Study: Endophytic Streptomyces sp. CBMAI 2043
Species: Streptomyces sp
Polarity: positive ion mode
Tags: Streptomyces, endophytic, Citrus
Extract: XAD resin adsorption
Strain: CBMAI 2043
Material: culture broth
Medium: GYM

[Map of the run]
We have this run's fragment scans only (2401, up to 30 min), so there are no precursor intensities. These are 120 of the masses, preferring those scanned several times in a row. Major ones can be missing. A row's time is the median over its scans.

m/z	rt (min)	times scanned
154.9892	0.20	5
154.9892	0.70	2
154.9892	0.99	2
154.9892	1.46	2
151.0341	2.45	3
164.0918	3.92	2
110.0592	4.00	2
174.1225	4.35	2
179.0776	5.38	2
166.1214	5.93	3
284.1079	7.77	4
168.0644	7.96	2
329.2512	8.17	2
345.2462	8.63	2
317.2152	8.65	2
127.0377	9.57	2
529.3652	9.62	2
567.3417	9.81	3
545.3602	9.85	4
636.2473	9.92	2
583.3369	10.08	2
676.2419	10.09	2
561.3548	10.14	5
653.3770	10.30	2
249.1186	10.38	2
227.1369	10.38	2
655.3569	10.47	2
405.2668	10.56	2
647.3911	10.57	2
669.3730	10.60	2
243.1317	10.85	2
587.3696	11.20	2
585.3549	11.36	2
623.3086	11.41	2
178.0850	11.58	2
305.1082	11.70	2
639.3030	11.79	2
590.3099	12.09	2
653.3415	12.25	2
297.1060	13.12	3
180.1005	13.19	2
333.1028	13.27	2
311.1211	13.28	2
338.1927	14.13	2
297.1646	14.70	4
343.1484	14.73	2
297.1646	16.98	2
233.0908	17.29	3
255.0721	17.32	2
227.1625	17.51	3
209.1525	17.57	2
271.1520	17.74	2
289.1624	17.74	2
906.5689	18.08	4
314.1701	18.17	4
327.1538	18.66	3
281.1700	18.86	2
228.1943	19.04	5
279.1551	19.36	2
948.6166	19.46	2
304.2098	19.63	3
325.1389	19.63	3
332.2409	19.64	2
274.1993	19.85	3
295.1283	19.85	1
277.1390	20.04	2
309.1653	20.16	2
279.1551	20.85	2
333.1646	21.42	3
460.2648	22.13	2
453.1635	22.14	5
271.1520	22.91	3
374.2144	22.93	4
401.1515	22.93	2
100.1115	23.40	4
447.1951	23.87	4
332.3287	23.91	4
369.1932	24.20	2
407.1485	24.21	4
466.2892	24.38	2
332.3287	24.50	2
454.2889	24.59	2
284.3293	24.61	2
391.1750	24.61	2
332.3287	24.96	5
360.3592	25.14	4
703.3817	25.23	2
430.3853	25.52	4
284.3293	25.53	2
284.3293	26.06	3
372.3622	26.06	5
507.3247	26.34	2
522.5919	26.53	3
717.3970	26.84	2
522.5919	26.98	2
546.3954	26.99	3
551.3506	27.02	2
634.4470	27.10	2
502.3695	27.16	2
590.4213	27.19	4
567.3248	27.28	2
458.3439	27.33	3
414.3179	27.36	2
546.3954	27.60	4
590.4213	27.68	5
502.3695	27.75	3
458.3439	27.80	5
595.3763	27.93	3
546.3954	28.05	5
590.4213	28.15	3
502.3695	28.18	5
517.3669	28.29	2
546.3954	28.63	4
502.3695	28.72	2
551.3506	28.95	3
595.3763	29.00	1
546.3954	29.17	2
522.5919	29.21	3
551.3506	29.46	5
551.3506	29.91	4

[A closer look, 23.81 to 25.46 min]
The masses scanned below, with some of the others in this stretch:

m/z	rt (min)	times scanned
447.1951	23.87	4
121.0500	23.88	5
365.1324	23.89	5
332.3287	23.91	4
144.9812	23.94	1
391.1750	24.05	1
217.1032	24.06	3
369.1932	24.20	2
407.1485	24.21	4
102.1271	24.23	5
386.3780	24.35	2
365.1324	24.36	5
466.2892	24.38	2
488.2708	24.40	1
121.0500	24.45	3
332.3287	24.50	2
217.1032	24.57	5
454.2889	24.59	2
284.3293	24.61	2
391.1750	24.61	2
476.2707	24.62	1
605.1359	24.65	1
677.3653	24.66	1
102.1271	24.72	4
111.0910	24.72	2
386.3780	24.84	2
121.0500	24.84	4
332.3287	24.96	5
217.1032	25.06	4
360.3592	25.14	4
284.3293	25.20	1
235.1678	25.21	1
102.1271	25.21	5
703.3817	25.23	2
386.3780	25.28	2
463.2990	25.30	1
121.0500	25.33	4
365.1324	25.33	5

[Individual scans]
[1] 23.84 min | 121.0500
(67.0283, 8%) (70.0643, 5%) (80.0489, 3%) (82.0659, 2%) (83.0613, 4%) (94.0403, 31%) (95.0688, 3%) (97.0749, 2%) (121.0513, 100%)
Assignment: [M+H]+ of C5H4N4; best candidate, uncertain: Purine, c1ncc2nc[nH]c2n1. This scan alone may not settle the call.
Annotated peaks:
67.0283: C3H3N2+ (loss of C2H2N2)
94.0403: C4H4N3+ (loss of HCN)
121.0513: C5H5N4+ precursor
Chance of each structure for C5H4N4 [M+H]+:
Purine, c1ncc2nc[nH]c2n1 (0.52)
2,4,7,8-tetrazabicyclo[4.2.1]nona-1(8),2,4,6(9)-tetraene, C1=NC=Nc2cc1[nH]n2 (0.10)
2-(1H-azirin-2-yl)-1,3,5-triazine, C1=C(c2ncncn2)N1 (0.03)
not listed (0.35)

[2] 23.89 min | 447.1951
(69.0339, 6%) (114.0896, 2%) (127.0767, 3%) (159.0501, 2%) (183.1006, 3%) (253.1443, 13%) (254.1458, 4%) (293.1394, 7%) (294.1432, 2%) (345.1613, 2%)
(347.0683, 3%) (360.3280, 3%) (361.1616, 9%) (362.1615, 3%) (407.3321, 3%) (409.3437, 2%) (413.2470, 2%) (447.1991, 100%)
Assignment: Ion formula probably C22H32NaO8+.

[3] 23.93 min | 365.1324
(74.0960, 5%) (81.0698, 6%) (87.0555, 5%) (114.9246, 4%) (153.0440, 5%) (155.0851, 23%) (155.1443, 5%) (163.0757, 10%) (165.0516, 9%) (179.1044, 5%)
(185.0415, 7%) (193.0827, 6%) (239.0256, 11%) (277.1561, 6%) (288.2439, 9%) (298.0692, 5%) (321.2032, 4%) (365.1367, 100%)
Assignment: Ion formula probably C20H22NaO5+.

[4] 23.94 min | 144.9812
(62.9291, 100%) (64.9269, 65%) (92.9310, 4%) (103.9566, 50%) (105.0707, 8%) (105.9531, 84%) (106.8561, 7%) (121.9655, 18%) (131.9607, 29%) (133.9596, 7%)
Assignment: Likely inorganic or metal-containing ion.

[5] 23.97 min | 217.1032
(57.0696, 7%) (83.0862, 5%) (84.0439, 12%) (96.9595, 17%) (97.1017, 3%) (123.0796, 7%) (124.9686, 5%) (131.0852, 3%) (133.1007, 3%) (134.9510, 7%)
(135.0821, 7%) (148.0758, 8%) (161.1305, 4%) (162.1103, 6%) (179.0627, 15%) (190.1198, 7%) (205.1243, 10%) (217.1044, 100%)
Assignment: Small ions: 133.1007 C10H13+, 131.0852 C10H11+, 83.0862 C6H11+, 57.0696 C4H9+. Formula: undetermined. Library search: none.

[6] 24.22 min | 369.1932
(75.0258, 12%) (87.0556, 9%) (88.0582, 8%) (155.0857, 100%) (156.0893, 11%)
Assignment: Small ions: 155.0857 C12H11+, 87.0556 C3H7N2O+. Formula: undetermined. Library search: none.

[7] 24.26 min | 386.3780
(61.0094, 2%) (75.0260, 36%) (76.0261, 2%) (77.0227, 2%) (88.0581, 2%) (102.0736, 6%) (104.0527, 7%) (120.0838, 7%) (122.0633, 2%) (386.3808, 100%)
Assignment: Small ions: 77.0227 C2H5O3+. Tentative formulas, best first: C24H52NS+, score 0.11. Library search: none.

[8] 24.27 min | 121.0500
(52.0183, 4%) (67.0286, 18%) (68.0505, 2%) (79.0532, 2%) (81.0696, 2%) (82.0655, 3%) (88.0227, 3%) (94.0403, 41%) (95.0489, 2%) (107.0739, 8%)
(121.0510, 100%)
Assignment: [M+H]+ of C5H4N4; best candidate, uncertain: Purine, c1ncc2nc[nH]c2n1.
Annotated peaks:
52.0183: C3H2N+ (loss of C2H3N3)
67.0286: C3H3N2+ (loss of C2H2N2)
94.0403: C4H4N3+ (loss of HCN)
121.0510: C5H5N4+ precursor
Chance of each structure for C5H4N4 [M+H]+:
Purine, c1ncc2nc[nH]c2n1 (0.67)
2,4,7,8-tetrazabicyclo[4.2.1]nona-1(8),2,4,6(9)-tetraene, C1=NC=Nc2cc1[nH]n2 (0.03)
not listed (0.30)

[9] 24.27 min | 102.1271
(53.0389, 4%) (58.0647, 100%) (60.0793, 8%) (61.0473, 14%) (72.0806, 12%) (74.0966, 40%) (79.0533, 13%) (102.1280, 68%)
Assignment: [M+H]+ of C6H15N; best candidate, uncertain: Triethylamine, CCN(CC)CC.
Annotated peaks:
58.0647: C3H8N+ (loss of C3H8)
72.0806: C4H10N+ (loss of C2H6)
74.0966: C4H12N+ (loss of C2H4)
102.1280: C6H16N+ precursor
Chance of each structure for C6H15N [M+H]+:
Triethylamine, CCN(CC)CC (0.62)
not listed (0.38)

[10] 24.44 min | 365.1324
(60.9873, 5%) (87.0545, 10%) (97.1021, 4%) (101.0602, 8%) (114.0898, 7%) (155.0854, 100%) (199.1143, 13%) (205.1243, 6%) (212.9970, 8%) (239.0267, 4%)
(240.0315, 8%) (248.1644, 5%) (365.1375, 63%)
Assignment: Ion formula probably C20H22NaO5+. This scan alone may not settle the call.
Annotated peaks:
97.1021: C7H13+
101.0602: C5H9O2+
155.0854: C12H11+
365.1375: C20H22NaO5+ precursor

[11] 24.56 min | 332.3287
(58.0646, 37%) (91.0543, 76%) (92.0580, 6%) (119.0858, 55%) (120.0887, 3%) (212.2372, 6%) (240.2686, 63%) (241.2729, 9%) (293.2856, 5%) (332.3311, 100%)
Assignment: Ion formula probably C23H42N+.
Annotated peaks:
58.0646: C3H8N+
91.0543: C7H7+
119.0858: C9H11+
212.2372: C14H30N+
240.2686: C16H34N+ (loss of C7H8)
332.3311: C23H42N+ precursor
Chance of each structure for C23H42N [M]+:
dodecyl-[(4-ethylphenyl)methyl]-dimethylazanium, CCCCCCCCCCCC[N+](C)(C)Cc1ccc(CC)cc1 (0.27)
Benzyl-dimethyl-tetradecylammonium, CCCCCCCCCCCCCC[N+](C)(C)Cc1ccccc1 (0.08)
dodecyl-dimethyl-(1-phenylpropan-2-yl)azanium, CCCCCCCCCCCC[N+](C)(C)C(C)Cc1ccccc1 (0.06)
not listed (0.59)

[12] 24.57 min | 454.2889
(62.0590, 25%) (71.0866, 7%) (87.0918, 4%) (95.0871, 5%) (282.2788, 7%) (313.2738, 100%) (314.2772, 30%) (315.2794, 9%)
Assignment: Fragments are those of a lysophosphatidylethanolamine. Mass fits LPE 16:0, C21H44NO7P, as [M+H]+.
Annotated peaks:
282.2788: C18H36NO+
313.2738: C19H37O3+

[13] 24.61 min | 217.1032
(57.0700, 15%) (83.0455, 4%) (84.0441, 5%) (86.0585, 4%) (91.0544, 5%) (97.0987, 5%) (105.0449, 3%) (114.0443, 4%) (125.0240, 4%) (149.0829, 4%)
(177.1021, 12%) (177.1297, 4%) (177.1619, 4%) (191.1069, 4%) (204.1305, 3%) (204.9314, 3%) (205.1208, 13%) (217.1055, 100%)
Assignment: Small ions: 91.0544 C7H7+, 57.0700 C4H9+. Formula: undetermined. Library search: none.

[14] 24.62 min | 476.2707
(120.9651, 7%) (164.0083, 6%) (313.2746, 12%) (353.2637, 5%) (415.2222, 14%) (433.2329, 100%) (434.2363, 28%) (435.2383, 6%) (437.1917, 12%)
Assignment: Elutes with scan 12, and together they fit one molecule, C21H44NO7P, as [M+H]+ there and [M+Na]+ here. Likely the lipid LPE 16:0 (C21H44NO7P, [M+Na]+). This ion alone may not settle the call.
Annotated peaks:
164.0083: C2H8NNaO4P+
313.2746: C19H37O3+
415.2222: C19H37NaO6P+ (loss of C2H7NO)
433.2329: C19H39NaO7P+ (loss of C2H5N)

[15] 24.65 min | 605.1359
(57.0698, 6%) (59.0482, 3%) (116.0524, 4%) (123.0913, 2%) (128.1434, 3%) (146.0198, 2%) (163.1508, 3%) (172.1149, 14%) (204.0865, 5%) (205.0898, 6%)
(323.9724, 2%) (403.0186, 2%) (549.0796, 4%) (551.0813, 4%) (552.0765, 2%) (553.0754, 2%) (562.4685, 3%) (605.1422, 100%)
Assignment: Precursor loses C4H8 to 549.0796. Small ions: 128.1434 C8H18N+, 123.0913 C7H11N2+, 57.0698 C4H9+. Formula: undetermined. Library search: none.

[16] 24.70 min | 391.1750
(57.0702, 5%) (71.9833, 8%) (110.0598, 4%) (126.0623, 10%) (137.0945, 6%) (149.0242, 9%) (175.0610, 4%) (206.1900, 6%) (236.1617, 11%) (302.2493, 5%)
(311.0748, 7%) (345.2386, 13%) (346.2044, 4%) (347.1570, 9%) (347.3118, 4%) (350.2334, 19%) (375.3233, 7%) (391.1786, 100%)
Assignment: Small ions: 57.0702 C4H9+. Formula: undetermined. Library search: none.

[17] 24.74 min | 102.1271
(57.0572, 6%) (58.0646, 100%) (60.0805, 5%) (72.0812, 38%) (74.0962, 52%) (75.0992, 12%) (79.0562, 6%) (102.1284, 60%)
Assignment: [M+H]+ of C6H15N; best candidate, uncertain: Triethylamine, CCN(CC)CC.
Annotated peaks:
58.0646: C3H8N+ (loss of C3H8)
60.0805: C3H10N+ (loss of C3H6)
72.0812: C4H10N+ (loss of C2H6)
74.0962: C4H12N+ (loss of C2H4)
102.1284: C6H16N+ precursor
Chance of each structure for C6H15N [M+H]+:
Triethylamine, CCN(CC)CC (0.62)
not listed (0.38)

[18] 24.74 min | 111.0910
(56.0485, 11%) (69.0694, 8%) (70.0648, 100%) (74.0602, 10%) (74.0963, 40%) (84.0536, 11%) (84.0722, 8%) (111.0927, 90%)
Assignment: The ion is C6H11N2+. This scan alone may not settle the call.
Annotated peaks:
69.0694: C5H9+ (loss of CH2N2)
70.0648: C4H8N+ (loss of C2H3N)
111.0927: C6H11N2+ precursor

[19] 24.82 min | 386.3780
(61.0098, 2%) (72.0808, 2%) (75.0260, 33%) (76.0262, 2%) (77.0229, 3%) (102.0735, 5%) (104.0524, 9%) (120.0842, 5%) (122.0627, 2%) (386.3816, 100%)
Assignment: Small ions: 77.0229 C2H5O3+, 72.0808 C4H10N+. Tentative formulas, best first: C24H52NS+, score 0.16. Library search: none.

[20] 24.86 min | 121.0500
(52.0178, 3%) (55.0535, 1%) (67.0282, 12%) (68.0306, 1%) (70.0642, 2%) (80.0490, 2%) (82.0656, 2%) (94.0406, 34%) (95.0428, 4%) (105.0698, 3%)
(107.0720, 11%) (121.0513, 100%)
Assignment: [M+H]+ of C5H4N4; best candidate, uncertain: Purine, c1ncc2nc[nH]c2n1. This scan alone may not settle the call.
Annotated peaks:
52.0178: C3H2N+ (loss of C2H3N3)
67.0282: C3H3N2+ (loss of C2H2N2)
94.0406: C4H4N3+ (loss of HCN)
121.0513: C5H5N4+ precursor
Chance of each structure for C5H4N4 [M+H]+:
Purine, c1ncc2nc[nH]c2n1 (0.52)
2,4,7,8-tetrazabicyclo[4.2.1]nona-1(8),2,4,6(9)-tetraene, C1=NC=Nc2cc1[nH]n2 (0.10)
2-(1H-azirin-2-yl)-1,3,5-triazine, C1=C(c2ncncn2)N1 (0.03)
not listed (0.35)

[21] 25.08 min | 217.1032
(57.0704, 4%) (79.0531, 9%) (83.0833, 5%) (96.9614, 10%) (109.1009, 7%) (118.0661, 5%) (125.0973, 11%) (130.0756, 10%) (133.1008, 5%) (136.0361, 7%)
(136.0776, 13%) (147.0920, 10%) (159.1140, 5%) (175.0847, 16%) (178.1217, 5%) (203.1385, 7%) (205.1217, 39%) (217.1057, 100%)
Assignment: Small ions: 133.1008 C10H13+, 57.0704 C4H9+. Formula: undetermined. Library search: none.

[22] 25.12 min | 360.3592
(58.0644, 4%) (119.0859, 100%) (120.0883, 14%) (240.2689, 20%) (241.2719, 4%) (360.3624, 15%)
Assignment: The ion is C25H46N+. This scan alone may not settle the call.
Annotated peaks:
58.0644: C3H8N+
119.0859: C9H11+
240.2689: C16H34N+
360.3624: C25H46N+ precursor

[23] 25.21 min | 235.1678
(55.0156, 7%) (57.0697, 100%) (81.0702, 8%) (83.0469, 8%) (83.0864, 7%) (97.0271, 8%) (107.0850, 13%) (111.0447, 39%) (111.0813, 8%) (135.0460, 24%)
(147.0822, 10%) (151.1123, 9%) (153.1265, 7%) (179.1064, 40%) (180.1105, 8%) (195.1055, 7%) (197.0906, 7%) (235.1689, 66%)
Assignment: Ion C15H23O2+, likely [M+H]+ of C15H22O2; structure open.
Annotated peaks:
57.0697: C4H9+
81.0702: C6H9+
83.0864: C6H11+
107.0850: C8H11+
111.0447: C6H7O2+
111.0813: C7H11O+
151.1123: C10H15O+ (loss of C5H8O)
179.1064: C11H15O2+ (loss of C4H8)
235.1689: C15H23O2+ precursor
Chance of each structure for C15H22O2 [M+H]+:
3,5-Di-tert-butylsalicylaldehyde, CC(C)(C)c1cc(C=O)c(O)c(C(C)(C)C)c1 (0.14)
3,5-Ditert-butyl-4-hydroxybenzaldehyde, CC(C)(C)c1cc(C=O)cc(C(C)(C)C)c1O (0.07)
Petasol, C=C(C)C1CC2(C)C(=CC1=O)CCC(O)C2C (0.05)
not listed (0.74)

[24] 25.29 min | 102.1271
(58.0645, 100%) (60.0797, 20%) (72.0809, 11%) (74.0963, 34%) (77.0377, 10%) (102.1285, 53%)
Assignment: [M+H]+ of C6H15N; best candidate, uncertain: Triethylamine, CCN(CC)CC. Class: Organonitrogen compounds.
Annotated peaks:
58.0645: C3H8N+ (loss of C3H8)
72.0809: C4H10N+ (loss of C2H6)
74.0963: C4H12N+ (loss of C2H4)
102.1285: C6H16N+ precursor
Chance of each structure for C6H15N [M+H]+:
Triethylamine, CCN(CC)CC (0.63)
not listed (0.37)

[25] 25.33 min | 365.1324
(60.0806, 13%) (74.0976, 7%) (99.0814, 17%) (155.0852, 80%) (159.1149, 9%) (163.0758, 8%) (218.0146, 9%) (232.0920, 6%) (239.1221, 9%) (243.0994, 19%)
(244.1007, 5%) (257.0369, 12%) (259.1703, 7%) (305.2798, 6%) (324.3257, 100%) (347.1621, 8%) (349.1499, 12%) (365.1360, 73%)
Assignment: Ion formula probably C20H22NaO5+. This scan alone may not settle the call.

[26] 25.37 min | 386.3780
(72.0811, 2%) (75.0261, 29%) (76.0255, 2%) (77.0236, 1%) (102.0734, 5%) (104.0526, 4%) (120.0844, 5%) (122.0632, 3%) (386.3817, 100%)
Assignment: Small ions: 72.0811 C4H10N+. Tentative formulas, best first: C24H52NS+, score 0.21. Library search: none.

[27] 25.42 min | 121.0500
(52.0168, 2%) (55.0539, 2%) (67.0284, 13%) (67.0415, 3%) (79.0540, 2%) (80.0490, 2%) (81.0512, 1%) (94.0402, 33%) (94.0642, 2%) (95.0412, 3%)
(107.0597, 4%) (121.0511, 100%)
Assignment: [M+H]+ of C5H4N4; best candidate, uncertain: Purine, c1ncc2nc[nH]c2n1. This scan alone may not settle the call.
Annotated peaks:
67.0284: C3H3N2+ (loss of C2H2N2)
94.0402: C4H4N3+ (loss of HCN)
121.0511: C5H5N4+ precursor
Chance of each structure for C5H4N4 [M+H]+:
Purine, c1ncc2nc[nH]c2n1 (0.66)
2,4,7,8-tetrazabicyclo[4.2.1]nona-1(8),2,4,6(9)-tetraene, C1=NC=Nc2cc1[nH]n2 (0.03)
not listed (0.31)

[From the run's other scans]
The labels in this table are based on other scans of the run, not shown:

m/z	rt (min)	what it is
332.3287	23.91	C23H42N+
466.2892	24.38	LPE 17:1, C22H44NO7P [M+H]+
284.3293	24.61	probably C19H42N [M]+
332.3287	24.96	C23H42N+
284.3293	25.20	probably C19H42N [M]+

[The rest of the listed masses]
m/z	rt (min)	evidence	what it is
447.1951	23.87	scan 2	tentatively C22H32NaO8+
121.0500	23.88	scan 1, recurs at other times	tentatively Purine, C5H4N4 [M+H]+ (perhaps background, or a peak's tail)
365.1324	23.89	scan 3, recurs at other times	tentatively C20H22NaO5+ (perhaps background, or a peak's tail)
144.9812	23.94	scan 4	probably an inorganic or metal-containing ion
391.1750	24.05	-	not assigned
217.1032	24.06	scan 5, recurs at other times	not assigned (perhaps background, or a peak's tail)
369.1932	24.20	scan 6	not assigned
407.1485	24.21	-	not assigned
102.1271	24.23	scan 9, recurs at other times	tentatively Triethylamine, C6H15N [M+H]+, usually a lab contaminant (perhaps background, or a peak's tail)
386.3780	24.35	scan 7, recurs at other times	not assigned (perhaps background, or a peak's tail)
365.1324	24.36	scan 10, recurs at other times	tentatively C20H22NaO5+ (perhaps background, or a peak's tail)
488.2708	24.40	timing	probably [M+Na]+ of the molecule that gives 466.2892 (LPE 17:1)
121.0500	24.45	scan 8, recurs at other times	tentatively Purine, C5H4N4 [M+H]+ (perhaps background, or a peak's tail)
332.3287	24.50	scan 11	tentatively C23H42N+
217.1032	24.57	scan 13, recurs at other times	not assigned (perhaps background, or a peak's tail)
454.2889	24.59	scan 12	LPE 16:0, C21H44NO7P [M+H]+
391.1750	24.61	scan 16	not assigned
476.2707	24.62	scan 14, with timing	probably [M+Na]+ of the molecule that gives 454.2889 (LPE 16:0)
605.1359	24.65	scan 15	not assigned
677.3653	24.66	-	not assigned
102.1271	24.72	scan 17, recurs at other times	tentatively Triethylamine, C6H15N [M+H]+, usually a lab contaminant (perhaps background, or a peak's tail)
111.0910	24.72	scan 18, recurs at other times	probably C6H11N2+ (perhaps background, or a peak's tail)
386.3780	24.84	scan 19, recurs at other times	not assigned (perhaps background, or a peak's tail)
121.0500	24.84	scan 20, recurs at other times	tentatively Purine, C5H4N4 [M+H]+ (perhaps background, or a peak's tail)
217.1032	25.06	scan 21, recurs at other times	not assigned (perhaps background, or a peak's tail)
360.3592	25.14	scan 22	probably C25H46N+
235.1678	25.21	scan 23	probably C15H22O2 [M+H]+
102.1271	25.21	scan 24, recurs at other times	tentatively Triethylamine, C6H15N [M+H]+, usually a lab contaminant (perhaps background, or a peak's tail)
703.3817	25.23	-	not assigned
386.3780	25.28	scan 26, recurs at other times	not assigned (perhaps background, or a peak's tail)
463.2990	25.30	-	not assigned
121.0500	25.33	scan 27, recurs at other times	tentatively Purine, C5H4N4 [M+H]+ (perhaps background, or a peak's tail)
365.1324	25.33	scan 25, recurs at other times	tentatively C20H22NaO5+ (perhaps background, or a peak's tail)

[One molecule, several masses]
- At 24.38 min, 2 masses probably come from one molecule, LPE 17:1 (C22H44NO7P): 466.2892 [M+H]+ and 488.2708 [M+Na]+.
- At 24.59 min, 2 masses probably come from one molecule, LPE 16:0 (C21H44NO7P): 454.2889 [M+H]+ and 476.2707 [M+Na]+.